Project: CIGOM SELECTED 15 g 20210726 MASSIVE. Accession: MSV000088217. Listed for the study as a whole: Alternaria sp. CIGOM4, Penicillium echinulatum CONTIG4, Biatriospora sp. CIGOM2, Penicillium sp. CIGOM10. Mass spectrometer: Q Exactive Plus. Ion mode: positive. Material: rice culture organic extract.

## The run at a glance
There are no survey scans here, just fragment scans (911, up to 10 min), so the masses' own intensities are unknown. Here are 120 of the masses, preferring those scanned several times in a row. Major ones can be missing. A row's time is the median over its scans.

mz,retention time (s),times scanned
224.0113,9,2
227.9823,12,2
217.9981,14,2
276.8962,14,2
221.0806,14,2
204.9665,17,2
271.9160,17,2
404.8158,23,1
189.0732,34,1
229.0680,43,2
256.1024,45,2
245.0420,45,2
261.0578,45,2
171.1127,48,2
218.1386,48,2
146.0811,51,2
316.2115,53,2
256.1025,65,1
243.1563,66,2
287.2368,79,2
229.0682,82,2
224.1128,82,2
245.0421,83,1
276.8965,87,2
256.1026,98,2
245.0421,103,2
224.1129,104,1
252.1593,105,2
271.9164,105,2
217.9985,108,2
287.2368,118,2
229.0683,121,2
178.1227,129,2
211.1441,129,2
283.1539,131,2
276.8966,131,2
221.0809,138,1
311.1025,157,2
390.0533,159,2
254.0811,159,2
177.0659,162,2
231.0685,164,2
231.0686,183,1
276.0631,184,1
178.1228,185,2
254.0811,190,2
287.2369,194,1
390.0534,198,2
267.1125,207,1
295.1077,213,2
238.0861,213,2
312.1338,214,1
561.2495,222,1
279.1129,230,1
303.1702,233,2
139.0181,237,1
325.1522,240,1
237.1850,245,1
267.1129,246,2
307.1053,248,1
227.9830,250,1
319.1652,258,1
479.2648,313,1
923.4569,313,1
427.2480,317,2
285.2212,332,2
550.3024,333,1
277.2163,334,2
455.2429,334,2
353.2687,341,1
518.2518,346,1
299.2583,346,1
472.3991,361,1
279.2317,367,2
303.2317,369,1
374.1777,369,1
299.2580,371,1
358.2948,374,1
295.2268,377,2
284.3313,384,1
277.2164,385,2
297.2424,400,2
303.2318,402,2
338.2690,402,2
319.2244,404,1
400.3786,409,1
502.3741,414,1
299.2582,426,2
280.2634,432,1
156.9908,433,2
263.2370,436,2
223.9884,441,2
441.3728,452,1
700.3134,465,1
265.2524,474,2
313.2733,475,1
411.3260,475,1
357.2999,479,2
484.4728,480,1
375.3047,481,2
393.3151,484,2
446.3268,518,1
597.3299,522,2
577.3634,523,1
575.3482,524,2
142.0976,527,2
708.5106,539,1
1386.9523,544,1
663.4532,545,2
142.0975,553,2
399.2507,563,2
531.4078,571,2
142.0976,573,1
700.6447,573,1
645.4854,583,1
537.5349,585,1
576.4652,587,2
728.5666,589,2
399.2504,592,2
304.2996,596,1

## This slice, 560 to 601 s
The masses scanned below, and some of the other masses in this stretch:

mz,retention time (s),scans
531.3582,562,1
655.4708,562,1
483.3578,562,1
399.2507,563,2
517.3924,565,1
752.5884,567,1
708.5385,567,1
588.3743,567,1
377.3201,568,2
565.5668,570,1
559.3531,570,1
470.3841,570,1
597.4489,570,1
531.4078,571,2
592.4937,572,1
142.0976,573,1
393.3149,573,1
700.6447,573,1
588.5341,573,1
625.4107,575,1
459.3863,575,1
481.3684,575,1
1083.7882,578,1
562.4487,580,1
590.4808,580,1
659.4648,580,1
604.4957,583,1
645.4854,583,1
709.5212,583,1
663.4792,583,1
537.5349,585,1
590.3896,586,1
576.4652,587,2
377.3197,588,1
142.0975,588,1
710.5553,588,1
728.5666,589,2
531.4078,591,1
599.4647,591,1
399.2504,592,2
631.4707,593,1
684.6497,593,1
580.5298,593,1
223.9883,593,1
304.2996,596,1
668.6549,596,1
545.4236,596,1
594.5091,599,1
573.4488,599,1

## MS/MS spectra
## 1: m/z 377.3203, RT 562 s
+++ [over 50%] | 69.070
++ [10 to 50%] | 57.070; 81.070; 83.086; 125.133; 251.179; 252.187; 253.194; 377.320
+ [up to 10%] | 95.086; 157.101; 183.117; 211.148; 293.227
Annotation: Ion formula C28H41+; adduct and structure open. Estimated probability 1.00. Likely class: Steroids and steroid derivatives.
Annotated peaks:
- 377.320 precursor
- 293.227 C22H29+ (loss of C6H12)
- 253.194 C19H25+
- 252.187 C19H24+•
- 251.179 C19H23+
- 211.148 C16H19+
- 183.117 C14H15+
- 157.101 C12H13+
- 125.133 C9H17+
- 95.086 C7H11+
- 83.086 C6H11+
- 81.070 C6H9+
- 69.070 C5H9+
- 57.070 C4H9+

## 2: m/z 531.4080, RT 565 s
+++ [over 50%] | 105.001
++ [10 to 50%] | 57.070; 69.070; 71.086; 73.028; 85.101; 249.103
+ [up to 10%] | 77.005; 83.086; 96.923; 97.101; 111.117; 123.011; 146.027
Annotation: Likely CCCCCCCCCCCCOC(=O)CCSCCC(=O)OCCCCCCC(O)CCCCC or a close isomer (C30H58O5S, [M+H]+). Estimated probability 0.85. Likely class: Carboxylic acids and derivatives.
Annotated peaks:
- 123.011 C3H7O3S+
- 111.117 C8H15+
- 105.001 C3H5O2S+
- 97.101 C7H13+
- 85.101 C6H13+
- 73.028 C3H5O2+
- 71.086 C5H11+
- 69.070 C5H9+
- 57.070 C4H9+

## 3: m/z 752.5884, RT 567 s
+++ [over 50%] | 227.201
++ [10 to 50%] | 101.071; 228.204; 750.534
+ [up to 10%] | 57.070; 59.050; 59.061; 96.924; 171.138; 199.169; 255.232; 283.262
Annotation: Likely formula C40H78O11 ([M+NH4]+, ion C40H82NO11+). Estimated probability 0.95. Likely class: Glycerolipids.
Possible structures for C40H78O11 [M+NH4]+ (probability):
- 0.51 CCCCCCCCCCCC(=O)OCCOCCOCCOCCOCCOCCOCCOCCOC(=O)CCCCCCCCCCC
- 0.06 CCCCCCCCCCCCCC(=O)OCCOCCOCCOCCOCCOCCOCCOCCOC(=O)CCCCCCCCC (in silico)
- 0.43 none of these
Annotated peaks:
- 255.232 C16H31O2+
- 227.201 C14H27O2+
- 199.169 C12H23O2+
- 171.138 C10H19O2+

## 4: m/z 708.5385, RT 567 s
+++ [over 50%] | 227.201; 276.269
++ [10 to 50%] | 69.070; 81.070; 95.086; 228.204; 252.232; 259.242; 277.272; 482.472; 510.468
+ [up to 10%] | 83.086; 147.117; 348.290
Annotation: Ion formula C41H74NO8+; adduct and structure open. Estimated probability 0.96.
Annotated peaks:
- 510.468 C35H60NO+
- 482.472 C34H60N+
- 348.290 C22H38NO2+
- 276.269 C19H34N+
- 259.242 C19H31+
- 252.232 C16H30NO+
- 227.201 C14H27O2+
- 147.117 C11H15+
- 95.086 C7H11+
- 83.086 C6H11+
- 81.070 C6H9+
- 69.070 C5H9+

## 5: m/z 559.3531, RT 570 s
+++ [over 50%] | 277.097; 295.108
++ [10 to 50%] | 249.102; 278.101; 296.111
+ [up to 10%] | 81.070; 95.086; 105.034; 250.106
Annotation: Ion formula probably C35H47N2O4+. Estimated probability 0.54.
Annotated peaks:
- 295.108 C17H15N2O3+
- 277.097 C17H13N2O2+
- 249.102 C16H13N2O+
- 105.034 C7H5O+

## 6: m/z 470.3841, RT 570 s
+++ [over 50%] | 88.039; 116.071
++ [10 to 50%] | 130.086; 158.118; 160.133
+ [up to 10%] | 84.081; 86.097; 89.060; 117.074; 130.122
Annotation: Ion formula probably C27H52NO5+. Estimated probability 0.57.
Annotated peaks:
- 160.133 C8H18NO2+
- 158.118 C8H16NO2+
- 130.086 C6H12NO2+
- 116.071 C5H10NO2+
- 88.039 C3H6NO2+
- 86.097 C5H12N+

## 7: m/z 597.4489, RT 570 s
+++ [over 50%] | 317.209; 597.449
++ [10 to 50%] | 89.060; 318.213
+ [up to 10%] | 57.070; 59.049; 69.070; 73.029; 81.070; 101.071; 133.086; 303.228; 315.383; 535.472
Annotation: Fragments with one fitting formula: 133.086 C6H13O3+, 89.060 C4H9O2+.

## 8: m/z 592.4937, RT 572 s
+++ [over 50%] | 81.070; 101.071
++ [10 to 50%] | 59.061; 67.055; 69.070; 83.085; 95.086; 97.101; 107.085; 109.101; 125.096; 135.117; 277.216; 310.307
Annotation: Ion formula probably C36H66NO5+. Estimated probability 0.53.
Annotated peaks:
- 277.216 C18H29O2+
- 135.117 C10H15+
- 125.096 C8H13O+
- 109.101 C8H13+
- 107.085 C8H11+
- 97.101 C7H13+
- 95.086 C7H11+
- 83.085 C6H11+
- 81.070 C6H9+
- 69.070 C5H9+
- 67.055 C5H7+

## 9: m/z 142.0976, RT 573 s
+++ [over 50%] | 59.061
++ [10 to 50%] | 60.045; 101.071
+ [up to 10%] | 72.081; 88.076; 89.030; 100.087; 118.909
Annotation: Likely formula C6H11N3O ([M+H]+, ion C6H12N3O+). Estimated probability 0.93. Likely class: Carboxylic acids and derivatives.
Annotated peaks:
- 101.071 C4H9N2O+ (loss of C2H3N)
- 100.087 C4H10N3+ (loss of C2H2O)
- 72.081 C4H10N+ (loss of C2H2N2O)
- 60.045 C2H6NO+ (loss of C4H6N2)
- 59.061 C2H7N2+ (loss of C4H5NO)

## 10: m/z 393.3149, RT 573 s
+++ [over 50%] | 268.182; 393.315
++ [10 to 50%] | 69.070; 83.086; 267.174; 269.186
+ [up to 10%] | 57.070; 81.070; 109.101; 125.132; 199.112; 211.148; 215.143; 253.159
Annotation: Ion formula C28H41O+; adduct and structure open. Estimated probability 0.95.
Annotated peaks:
- 393.315 precursor
- 268.182 C19H24O+•
- 267.174 C19H23O+
- 215.143 C15H19O+
- 211.148 C16H19+
- 199.112 C14H15O+
- 125.132 C9H17+
- 109.101 C8H13+
- 83.086 C6H11+
- 69.070 C5H9+
- 57.070 C4H9+

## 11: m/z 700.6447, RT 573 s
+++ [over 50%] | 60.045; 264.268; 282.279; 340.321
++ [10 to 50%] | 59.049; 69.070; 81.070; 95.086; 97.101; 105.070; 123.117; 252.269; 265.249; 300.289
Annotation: Ion formula C42H86NO6+; adduct and structure open. Estimated probability 0.97.
Annotated peaks:
- 340.321 C21H42NO2+
- 300.289 C18H38NO2+
- 282.279 C18H36NO+
- 264.268 C18H34N+
- 252.269 C17H34N+
- 123.117 C9H15+
- 105.070 C8H9+
- 97.101 C7H13+
- 95.086 C7H11+
- 81.070 C6H9+
- 69.070 C5H9+
- 60.045 C2H6NO+
- 59.049 C3H7O+

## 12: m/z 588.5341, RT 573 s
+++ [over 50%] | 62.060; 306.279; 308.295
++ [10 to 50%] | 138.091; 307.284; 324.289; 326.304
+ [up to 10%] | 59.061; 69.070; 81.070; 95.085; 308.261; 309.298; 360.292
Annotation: Likely formula C38H69NO3 ([M+H]+, ion C38H70NO3+). Estimated probability 0.91.
Possible structures for C38H69NO3 [M+H]+ (probability):
- 0.19 CCCCCC=CCC=CCCCCCCCC(=O)NCCOC(=O)CCCCCCCC=CCCCCCCCC (in silico)
- 0.81 none of these
Annotated peaks:
- 324.289 C20H38NO2+
- 308.295 C20H38NO+
- 306.279 C20H36NO+
- 138.091 C8H12NO+
- 95.085 C7H11+
- 81.070 C6H9+
- 62.060 C2H8NO+

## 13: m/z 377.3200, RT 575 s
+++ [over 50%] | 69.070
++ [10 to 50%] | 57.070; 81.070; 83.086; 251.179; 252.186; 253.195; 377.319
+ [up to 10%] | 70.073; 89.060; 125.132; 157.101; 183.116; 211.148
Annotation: Ion formula C28H41+; adduct and structure open. Estimated probability 1.00. Likely class: Steroids and steroid derivatives.
Annotated peaks:
- 377.319 precursor
- 253.195 C19H25+
- 252.186 C19H24+•
- 251.179 C19H23+
- 211.148 C16H19+
- 183.116 C14H15+
- 157.101 C12H13+
- 125.132 C9H17+
- 83.086 C6H11+
- 81.070 C6H9+
- 69.070 C5H9+
- 57.070 C4H9+

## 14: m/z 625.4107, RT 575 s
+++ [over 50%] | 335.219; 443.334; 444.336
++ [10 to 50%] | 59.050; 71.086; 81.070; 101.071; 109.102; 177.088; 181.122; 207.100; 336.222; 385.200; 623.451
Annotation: Fragments with one fitting formula: 109.102 C8H13+, 101.071 C4H9N2O+, 81.070 C6H9+, 71.086 C5H11+, 59.050 C3H7O+.

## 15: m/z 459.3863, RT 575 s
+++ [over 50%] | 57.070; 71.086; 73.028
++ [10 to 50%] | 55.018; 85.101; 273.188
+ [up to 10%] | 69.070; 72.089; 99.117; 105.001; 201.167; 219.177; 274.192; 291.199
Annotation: Fragments with one fitting formula: 85.101 C6H13+, 73.028 C3H5O2+, 71.086 C5H11+, 57.070 C4H9+, 55.018 C3H3O+. Formula candidates: C27H55O3S+ 0.41.

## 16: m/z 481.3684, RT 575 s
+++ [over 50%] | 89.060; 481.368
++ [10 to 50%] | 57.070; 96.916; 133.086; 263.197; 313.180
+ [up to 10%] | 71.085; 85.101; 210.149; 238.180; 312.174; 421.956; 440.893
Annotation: Fragments with one fitting formula: 133.086 C6H13O3+, 89.060 C4H9O2+, 85.101 C6H13+, 71.085 C5H11+, 57.070 C4H9+. Often a marker: 133.086 (polyethylene glycol unit), 89.060 (polyethylene glycol unit); isomers are possible.

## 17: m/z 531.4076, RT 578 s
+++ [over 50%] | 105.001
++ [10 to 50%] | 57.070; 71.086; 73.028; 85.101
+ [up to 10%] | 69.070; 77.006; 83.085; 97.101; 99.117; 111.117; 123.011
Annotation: Likely CCCCCCCCCCCCOC(=O)CCSCCC(=O)OCCCCCCC(O)CCCCC or a close isomer (C30H58O5S, [M+H]+). Estimated probability 0.87.
Annotated peaks:
- 123.011 C3H7O3S+
- 111.117 C8H15+
- 105.001 C3H5O2S+
- 97.101 C7H13+
- 85.101 C6H13+
- 83.085 C6H11+
- 73.028 C3H5O2+
- 71.086 C5H11+
- 69.070 C5H9+
- 57.070 C4H9+

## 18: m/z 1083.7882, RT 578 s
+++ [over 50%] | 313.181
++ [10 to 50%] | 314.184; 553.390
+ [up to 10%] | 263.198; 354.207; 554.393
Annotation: Likely CCCCCCCCCCCCOC(=O)CCSCCC(=O)OCCCCCCC(O)CCCCC or a close isomer (C30H58O5S, [2M+Na]+). Estimated probability 0.81. Likely class: Carboxylic acids and derivatives. Another ion of the same compound would help confirm this.
Annotated peaks:
- 263.198 C15H28NaO2+

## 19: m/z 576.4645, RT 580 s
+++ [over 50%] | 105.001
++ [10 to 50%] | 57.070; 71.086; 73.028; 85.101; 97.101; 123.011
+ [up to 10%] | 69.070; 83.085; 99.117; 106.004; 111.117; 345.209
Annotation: Likely formula C32H62O5S ([M+NH4]+, ion C32H66NO5S+). Estimated probability 0.91.
Possible structures for C32H62O5S [M+NH4]+ (probability):
- 0.20 CCCCCCCCCCCCCCOC(=O)CCS(=O)CCC(=O)OCCCCCCCCCCCC (in silico)
- 0.80 none of these
Annotated peaks:
- 123.011 C3H7O3S+
- 111.117 C8H15+
- 105.001 C3H5O2S+
- 99.117 C7H15+
- 97.101 C7H13+
- 85.101 C6H13+
- 83.085 C6H11+
- 73.028 C3H5O2+
- 71.086 C5H11+
- 69.070 C5H9+
- 57.070 C4H9+

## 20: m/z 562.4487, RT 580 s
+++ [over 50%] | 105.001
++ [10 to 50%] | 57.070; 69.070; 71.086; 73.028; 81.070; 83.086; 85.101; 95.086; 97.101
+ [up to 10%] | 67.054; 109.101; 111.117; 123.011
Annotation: Fragments with one fitting formula: 111.117 C8H15+, 109.101 C8H13+, 97.101 C7H13+, 95.086 C7H11+, 85.101 C6H13+, 83.086 C6H11+, 81.070 C6H9+, 73.028 C3H5O2+, 71.086 C5H11+, 69.070 C5H9+, 67.054 C5H7+, 57.070 C4H9+. Formula candidates: C31H64NO5S+ 0.19.

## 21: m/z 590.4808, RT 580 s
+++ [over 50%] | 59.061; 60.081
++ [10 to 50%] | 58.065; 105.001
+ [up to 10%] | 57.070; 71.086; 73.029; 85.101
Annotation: Fragments with one fitting formula: 85.101 C6H13+, 73.029 C3H5O2+, 71.086 C5H11+, 60.081 C3H10N+, 59.061 C2H7N2+, 58.065 C3H8N+, 57.070 C4H9+.

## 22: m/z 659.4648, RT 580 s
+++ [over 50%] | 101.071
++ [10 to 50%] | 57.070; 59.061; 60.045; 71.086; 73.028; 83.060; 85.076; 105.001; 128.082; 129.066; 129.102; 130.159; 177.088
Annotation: Fragments with one fitting formula: 130.159 C8H20N+, 129.102 C6H13N2O+, 129.066 C5H9N2O2+, 128.082 C5H10N3O+, 101.071 C4H9N2O+, 85.076 C4H9N2+, 83.060 C4H7N2+, 73.028 C3H5O2+, 71.086 C5H11+, 60.045 C2H6NO+, 59.061 C2H7N2+, 57.070 C4H9+.

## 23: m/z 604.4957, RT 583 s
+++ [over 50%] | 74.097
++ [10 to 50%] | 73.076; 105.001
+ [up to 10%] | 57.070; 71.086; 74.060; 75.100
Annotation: Ion formula probably C34H70NO5S+. Estimated probability 0.64.
Annotated peaks:
- 105.001 C3H5O2S+

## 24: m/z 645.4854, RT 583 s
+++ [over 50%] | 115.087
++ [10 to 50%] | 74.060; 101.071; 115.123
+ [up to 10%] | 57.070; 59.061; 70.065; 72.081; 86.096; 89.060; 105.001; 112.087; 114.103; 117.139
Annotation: Fragments with one fitting formula: 117.139 C6H17N2+, 115.123 C6H15N2+, 115.087 C5H11N2O+, 101.071 C4H9N2O+, 86.096 C5H12N+, 74.060 C3H8NO+, 72.081 C4H10N+, 70.065 C4H8N+.

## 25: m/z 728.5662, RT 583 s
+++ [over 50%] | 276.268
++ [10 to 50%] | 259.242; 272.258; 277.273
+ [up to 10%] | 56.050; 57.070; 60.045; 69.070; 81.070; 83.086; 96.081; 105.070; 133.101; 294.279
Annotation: [M+H]+ of HexCer 35:2;O3, C41H77NO9. Estimated probability 0.94.
Annotated peaks:
- 294.279 C19H36NO+
- 276.268 C19H34N+
- 272.258 C16H34NO2+
- 259.242 C19H31+
- 133.101 C10H13+
- 105.070 C8H9+
- 96.081 C6H10N+
- 83.086 C6H11+
- 81.070 C6H9+
- 69.070 C5H9+
- 60.045 C2H6NO+
- 57.070 C4H9+
- 56.050 C3H6N+

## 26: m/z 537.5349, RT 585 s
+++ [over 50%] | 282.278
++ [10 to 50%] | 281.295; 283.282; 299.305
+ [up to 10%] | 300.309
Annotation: [M+H]+ of C34H68N2O2; a weak lead is N-[2-(hexadecanoylamino)ethyl]hexadecanamide, CCCCCCCCCCCCCCCC(=O)NCCNC(=O)CCCCCCCCCCCCCCC or something close to it. Estimated probability 0.68. Likely class: Fatty Acyls.
Annotated peaks:
- 299.305 C18H39N2O+
- 282.278 C18H36NO+
- 281.295 C18H37N2+

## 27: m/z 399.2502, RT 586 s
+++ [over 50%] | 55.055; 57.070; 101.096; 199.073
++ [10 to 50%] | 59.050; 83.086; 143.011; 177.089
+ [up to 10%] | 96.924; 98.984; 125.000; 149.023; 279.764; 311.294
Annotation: [M+H]+ of Tri(butoxyethyl)phosphate (C18H39O7P); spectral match. CCCCOCCOP(=O)(OCCOCCCC)OCCOCCCC.
Annotated peaks:
- 199.073 C6H16O5P+
- 143.011 C2H8O5P+
- 125.000 C2H6O4P+
- 101.096 C6H13O+ (*CCOCCCC)
- 98.984 H4O4P+
- 83.086 C6H11+
- 59.050 C3H7O+
- 57.070 C4H9+ (*CCCC)
- 55.055 C4H7+

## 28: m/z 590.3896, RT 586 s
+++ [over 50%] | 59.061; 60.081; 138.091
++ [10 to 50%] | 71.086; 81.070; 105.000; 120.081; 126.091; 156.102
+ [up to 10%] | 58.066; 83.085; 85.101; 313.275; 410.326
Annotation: Fragments with one fitting formula: 156.102 C8H14NO2+, 138.091 C8H12NO+, 126.091 C7H12NO+, 120.081 C8H10N+, 83.085 C6H11+, 81.070 C6H9+, 71.086 C5H11+, 60.081 C3H10N+, 59.061 C2H7N2+, 58.066 C3H8N+.

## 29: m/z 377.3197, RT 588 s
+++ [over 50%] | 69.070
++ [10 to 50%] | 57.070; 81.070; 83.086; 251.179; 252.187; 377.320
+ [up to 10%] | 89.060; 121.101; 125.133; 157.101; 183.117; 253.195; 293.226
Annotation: Ion formula C28H41+; adduct and structure open. Estimated probability 1.00. Likely class: Steroids and steroid derivatives.
Annotated peaks:
- 377.320 precursor
- 293.226 C22H29+ (loss of C6H12)
- 253.195 C19H25+
- 252.187 C19H24+•
- 251.179 C19H23+
- 183.117 C14H15+
- 157.101 C12H13+
- 125.133 C9H17+
- 121.101 C9H13+
- 83.086 C6H11+
- 81.070 C6H9+
- 69.070 C5H9+
- 57.070 C4H9+

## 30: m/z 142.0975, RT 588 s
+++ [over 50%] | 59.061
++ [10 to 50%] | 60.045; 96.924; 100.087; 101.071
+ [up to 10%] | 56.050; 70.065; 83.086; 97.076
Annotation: Likely formula C6H11N3O ([M+H]+, ion C6H12N3O+). Estimated probability 0.92. Likely class: Carboxylic acids and derivatives.
Annotated peaks:
- 101.071 C4H9N2O+ (loss of C2H3N)
- 100.087 C4H10N3+ (loss of C2H2O)
- 97.076 C5H9N2+ (loss of CH3NO)
- 70.065 C4H8N+ (loss of C2H4N2O)
- 60.045 C2H6NO+ (loss of C4H6N2)
- 59.061 C2H7N2+ (loss of C4H5NO)
- 56.050 C3H6N+ (loss of C3H6N2O)

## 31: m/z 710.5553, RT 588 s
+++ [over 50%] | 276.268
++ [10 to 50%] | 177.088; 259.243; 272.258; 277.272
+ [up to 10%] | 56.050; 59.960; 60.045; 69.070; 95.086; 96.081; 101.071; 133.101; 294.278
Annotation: Ion formula C41H76NO8+; adduct and structure open. Estimated probability 0.93. Likely class: Sphingolipids.
Annotated peaks:
- 276.268 C19H34N+
- 272.258 C16H34NO2+
- 259.243 C19H31+
- 133.101 C10H13+
- 96.081 C6H10N+
- 95.086 C7H11+
- 69.070 C5H9+
- 60.045 C2H6NO+
- 56.050 C3H6N+

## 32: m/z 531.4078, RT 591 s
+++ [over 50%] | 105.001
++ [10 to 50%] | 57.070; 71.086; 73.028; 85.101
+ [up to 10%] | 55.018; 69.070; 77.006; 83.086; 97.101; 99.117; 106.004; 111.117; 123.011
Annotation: Likely CCCCCCCCCCCCOC(=O)CCSCCC(=O)OCCCCCCC(O)CCCCC or a close isomer (C30H58O5S, [M+H]+). Estimated probability 0.87. Likely class: Carboxylic acids and derivatives.
Annotated peaks:
- 123.011 C3H7O3S+
- 111.117 C8H15+
- 105.001 C3H5O2S+
- 97.101 C7H13+
- 85.101 C6H13+
- 83.086 C6H11+
- 77.006 C2H5OS+
- 73.028 C3H5O2+
- 71.086 C5H11+
- 69.070 C5H9+
- 57.070 C4H9+

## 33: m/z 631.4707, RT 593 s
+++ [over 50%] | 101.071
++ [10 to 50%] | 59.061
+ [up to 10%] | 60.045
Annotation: Fragments with one fitting formula: 101.071 C4H9N2O+, 60.045 C2H6NO+, 59.061 C2H7N2+.

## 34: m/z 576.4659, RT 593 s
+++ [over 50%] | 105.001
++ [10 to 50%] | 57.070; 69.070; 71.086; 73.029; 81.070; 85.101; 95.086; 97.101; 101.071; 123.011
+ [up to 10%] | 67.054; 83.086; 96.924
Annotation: Likely formula C32H62O5S ([M+NH4]+, ion C32H66NO5S+). Estimated probability 0.88.
Possible structures for C32H62O5S [M+NH4]+ (probability):
- 0.20 CCCCCCCCCCCCCCOC(=O)CCS(=O)CCC(=O)OCCCCCCCCCCCC (in silico)
- 0.80 none of these
Annotated peaks:
- 123.011 C3H7O3S+
- 105.001 C3H5O2S+
- 97.101 C7H13+
- 95.086 C7H11+
- 85.101 C6H13+
- 83.086 C6H11+
- 81.070 C6H9+
- 73.029 C3H5O2+
- 71.086 C5H11+
- 69.070 C5H9+
- 67.054 C5H7+
- 57.070 C4H9+

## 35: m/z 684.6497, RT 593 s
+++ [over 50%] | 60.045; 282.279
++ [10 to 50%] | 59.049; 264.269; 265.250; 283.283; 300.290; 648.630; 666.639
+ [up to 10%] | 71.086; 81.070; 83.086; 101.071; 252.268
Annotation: Likely formula C42H85NO5 ([M+H]+, ion C42H86NO5+). Estimated probability 0.98. Likely class: Sphingolipids.
Annotated peaks:
- 666.639 C42H84NO4+ (loss of H2O)
- 648.630 C42H82NO3+ (loss of 2 H2O)
- 300.290 C18H38NO2+
- 282.279 C18H36NO+
- 264.269 C18H34N+
- 252.268 C17H34N+
- 83.086 C6H11+
- 81.070 C6H9+
- 71.086 C5H11+
- 60.045 C2H6NO+
- 59.049 C3H7O+

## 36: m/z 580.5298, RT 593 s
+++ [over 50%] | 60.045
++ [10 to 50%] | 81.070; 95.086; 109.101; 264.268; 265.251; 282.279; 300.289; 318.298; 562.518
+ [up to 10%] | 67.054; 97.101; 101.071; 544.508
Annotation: Likely formula C36H69NO4 ([M+H]+, ion C36H70NO4+). Estimated probability 0.98.
Annotated peaks:
- 562.518 C36H68NO3+ (loss of H2O)
- 544.508 C36H66NO2+ (loss of 2 H2O)
- 300.289 C18H38NO2+
- 282.279 C18H36NO+
- 264.268 C18H34N+
- 109.101 C8H13+
- 97.101 C7H13+
- 95.086 C7H11+
- 81.070 C6H9+
- 67.054 C5H7+
- 60.045 C2H6NO+

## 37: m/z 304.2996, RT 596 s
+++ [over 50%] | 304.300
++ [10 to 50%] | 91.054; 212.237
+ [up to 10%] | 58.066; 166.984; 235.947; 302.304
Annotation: Benzododecinium, CCCCCCCCCCCC[N+](C)(C)Cc1ccccc1 or a close isomer (C21H38N, [M]+). Estimated probability 0.94.
Possible structures for C21H38N [M]+ (probability):
- 0.47 Benzododecinium, CCCCCCCCCCCC[N+](C)(C)Cc1ccccc1
- 0.53 none of these
Annotated peaks:
- 304.300 precursor
- 212.237 C14H30N+ (loss of C7H8)
- 91.054 C7H7+
- 58.066 C3H8N+

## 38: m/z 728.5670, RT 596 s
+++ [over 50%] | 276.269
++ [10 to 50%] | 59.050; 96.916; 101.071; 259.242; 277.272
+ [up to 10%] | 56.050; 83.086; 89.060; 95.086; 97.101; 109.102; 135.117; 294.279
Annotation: Likely formula C41H77NO9 ([M+H]+, ion C41H78NO9+). Estimated probability 0.72. Likely class: Sphingolipids.
Annotated peaks:
- 294.279 C19H36NO+
- 276.269 C19H34N+
- 259.242 C19H31+
- 135.117 C10H15+
- 109.102 C8H13+
- 97.101 C7H13+
- 95.086 C7H11+
- 83.086 C6H11+
- 59.050 C3H7O+
- 56.050 C3H6N+

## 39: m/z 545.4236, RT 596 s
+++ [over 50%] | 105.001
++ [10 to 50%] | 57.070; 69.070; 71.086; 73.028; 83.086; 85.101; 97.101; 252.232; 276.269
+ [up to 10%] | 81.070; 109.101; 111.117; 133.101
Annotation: Ion formula C31H61O5S+; adduct and structure open. Estimated probability 0.96. Likely class: Carboxylic acids and derivatives.
Annotated peaks:
- 133.101 C10H13+
- 111.117 C8H15+
- 109.101 C8H13+
- 105.001 C3H5O2S+
- 97.101 C7H13+
- 85.101 C6H13+
- 83.086 C6H11+
- 81.070 C6H9+
- 73.028 C3H5O2+
- 71.086 C5H11+
- 69.070 C5H9+
- 57.070 C4H9+

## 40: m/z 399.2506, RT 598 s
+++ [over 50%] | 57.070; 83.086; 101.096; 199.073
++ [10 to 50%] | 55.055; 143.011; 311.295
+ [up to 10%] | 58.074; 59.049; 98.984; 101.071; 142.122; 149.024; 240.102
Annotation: Tri(butoxyethyl)phosphate, C18H39O7P, [M+H]+, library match (level 2). SMILES CCCCOCCOP(=O)(OCCOCCCC)OCCOCCCC.
Annotated peaks:
- 199.073 C6H16O5P+
- 143.011 C2H8O5P+
- 101.096 C6H13O+ (*CCOCCCC)
- 98.984 H4O4P+
- 83.086 C6H11+
- 59.049 C3H7O+
- 57.070 C4H9+ (*CCCC)
- 55.055 C4H7+

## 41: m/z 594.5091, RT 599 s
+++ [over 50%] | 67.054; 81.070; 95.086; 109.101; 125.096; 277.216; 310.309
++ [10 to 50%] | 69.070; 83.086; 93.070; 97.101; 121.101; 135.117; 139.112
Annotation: Likely formula C36H64O5 ([M+NH4]+, ion C36H68NO5+). Estimated probability 0.78. Likely class: Fatty Acyls.
Annotated peaks:
- 277.216 C18H29O2+
- 139.112 C9H15O+
- 135.117 C10H15+
- 125.096 C8H13O+
- 121.101 C9H13+
- 109.101 C8H13+
- 97.101 C7H13+
- 95.086 C7H11+
- 93.070 C7H9+
- 83.086 C6H11+
- 81.070 C6H9+
- 69.070 C5H9+
- 67.054 C5H7+

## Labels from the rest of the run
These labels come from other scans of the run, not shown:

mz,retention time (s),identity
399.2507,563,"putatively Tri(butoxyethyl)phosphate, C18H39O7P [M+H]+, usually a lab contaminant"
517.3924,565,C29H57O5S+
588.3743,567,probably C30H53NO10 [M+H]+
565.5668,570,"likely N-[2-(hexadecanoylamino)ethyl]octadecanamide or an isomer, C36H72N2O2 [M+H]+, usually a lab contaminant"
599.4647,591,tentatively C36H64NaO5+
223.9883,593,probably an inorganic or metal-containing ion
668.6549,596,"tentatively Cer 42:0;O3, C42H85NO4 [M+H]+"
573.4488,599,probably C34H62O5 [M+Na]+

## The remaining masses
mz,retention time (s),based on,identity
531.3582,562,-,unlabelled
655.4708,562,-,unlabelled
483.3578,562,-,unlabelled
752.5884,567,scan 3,probably C40H78O11 [M+NH4]+
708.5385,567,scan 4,C41H74NO8+
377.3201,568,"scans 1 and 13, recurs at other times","C28H41+ (perhaps background, or a peak's tail)"
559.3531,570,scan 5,tentatively C35H47N2O4+
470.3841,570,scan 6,tentatively C27H52NO5+
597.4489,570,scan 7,unlabelled
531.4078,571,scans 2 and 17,"likely CCCCCCCCCCCCOC(=O)CCSCCC(=O)OCCCCCCC(O)CCCCC or an isomer, C30H58O5S [M+H]+, usually a lab contaminant"
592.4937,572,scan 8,tentatively C36H66NO5+
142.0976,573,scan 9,probably C6H11N3O [M+H]+
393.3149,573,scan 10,C28H41O+
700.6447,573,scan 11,C42H86NO6+
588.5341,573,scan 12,probably C38H69NO3 [M+H]+
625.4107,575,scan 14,unlabelled
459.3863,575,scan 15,unlabelled
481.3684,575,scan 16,unlabelled
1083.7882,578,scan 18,"likely CCCCCCCCCCCCOC(=O)CCSCCC(=O)OCCCCCCC(O)CCCCC or an isomer, C30H58O5S [2M+Na]+, usually a lab contaminant"
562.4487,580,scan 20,unlabelled
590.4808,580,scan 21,unlabelled
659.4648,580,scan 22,unlabelled
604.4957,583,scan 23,tentatively C34H70NO5S+
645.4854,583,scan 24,unlabelled
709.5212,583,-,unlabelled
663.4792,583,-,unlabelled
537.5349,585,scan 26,"tentatively N-[2-(hexadecanoylamino)ethyl]hexadecanamide or an isomer, C34H68N2O2 [M+H]+, usually a lab contaminant"
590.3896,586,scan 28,unlabelled
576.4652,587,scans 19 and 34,probably C32H62O5S [M+NH4]+
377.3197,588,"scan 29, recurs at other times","C28H41+ (perhaps background, or a peak's tail)"
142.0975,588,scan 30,probably C6H11N3O [M+H]+
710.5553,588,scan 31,C41H76NO8+
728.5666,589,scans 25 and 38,"HexCer 35:2;O3, C41H77NO9 [M+H]+"
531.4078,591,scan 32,"likely CCCCCCCCCCCCOC(=O)CCSCCC(=O)OCCCCCCC(O)CCCCC or an isomer, C30H58O5S [M+H]+, usually a lab contaminant"
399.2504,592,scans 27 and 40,"putatively Tri(butoxyethyl)phosphate, C18H39O7P [M+H]+, usually a lab contaminant"
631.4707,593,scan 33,unlabelled
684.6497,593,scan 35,probably C42H85NO5 [M+H]+
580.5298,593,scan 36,probably C36H69NO4 [M+H]+
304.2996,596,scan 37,"Benzododecinium or an isomer, C21H38N [M]+, usually a lab contaminant"
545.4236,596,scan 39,C31H61O5S+
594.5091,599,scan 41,probably C36H64O5 [M+NH4]+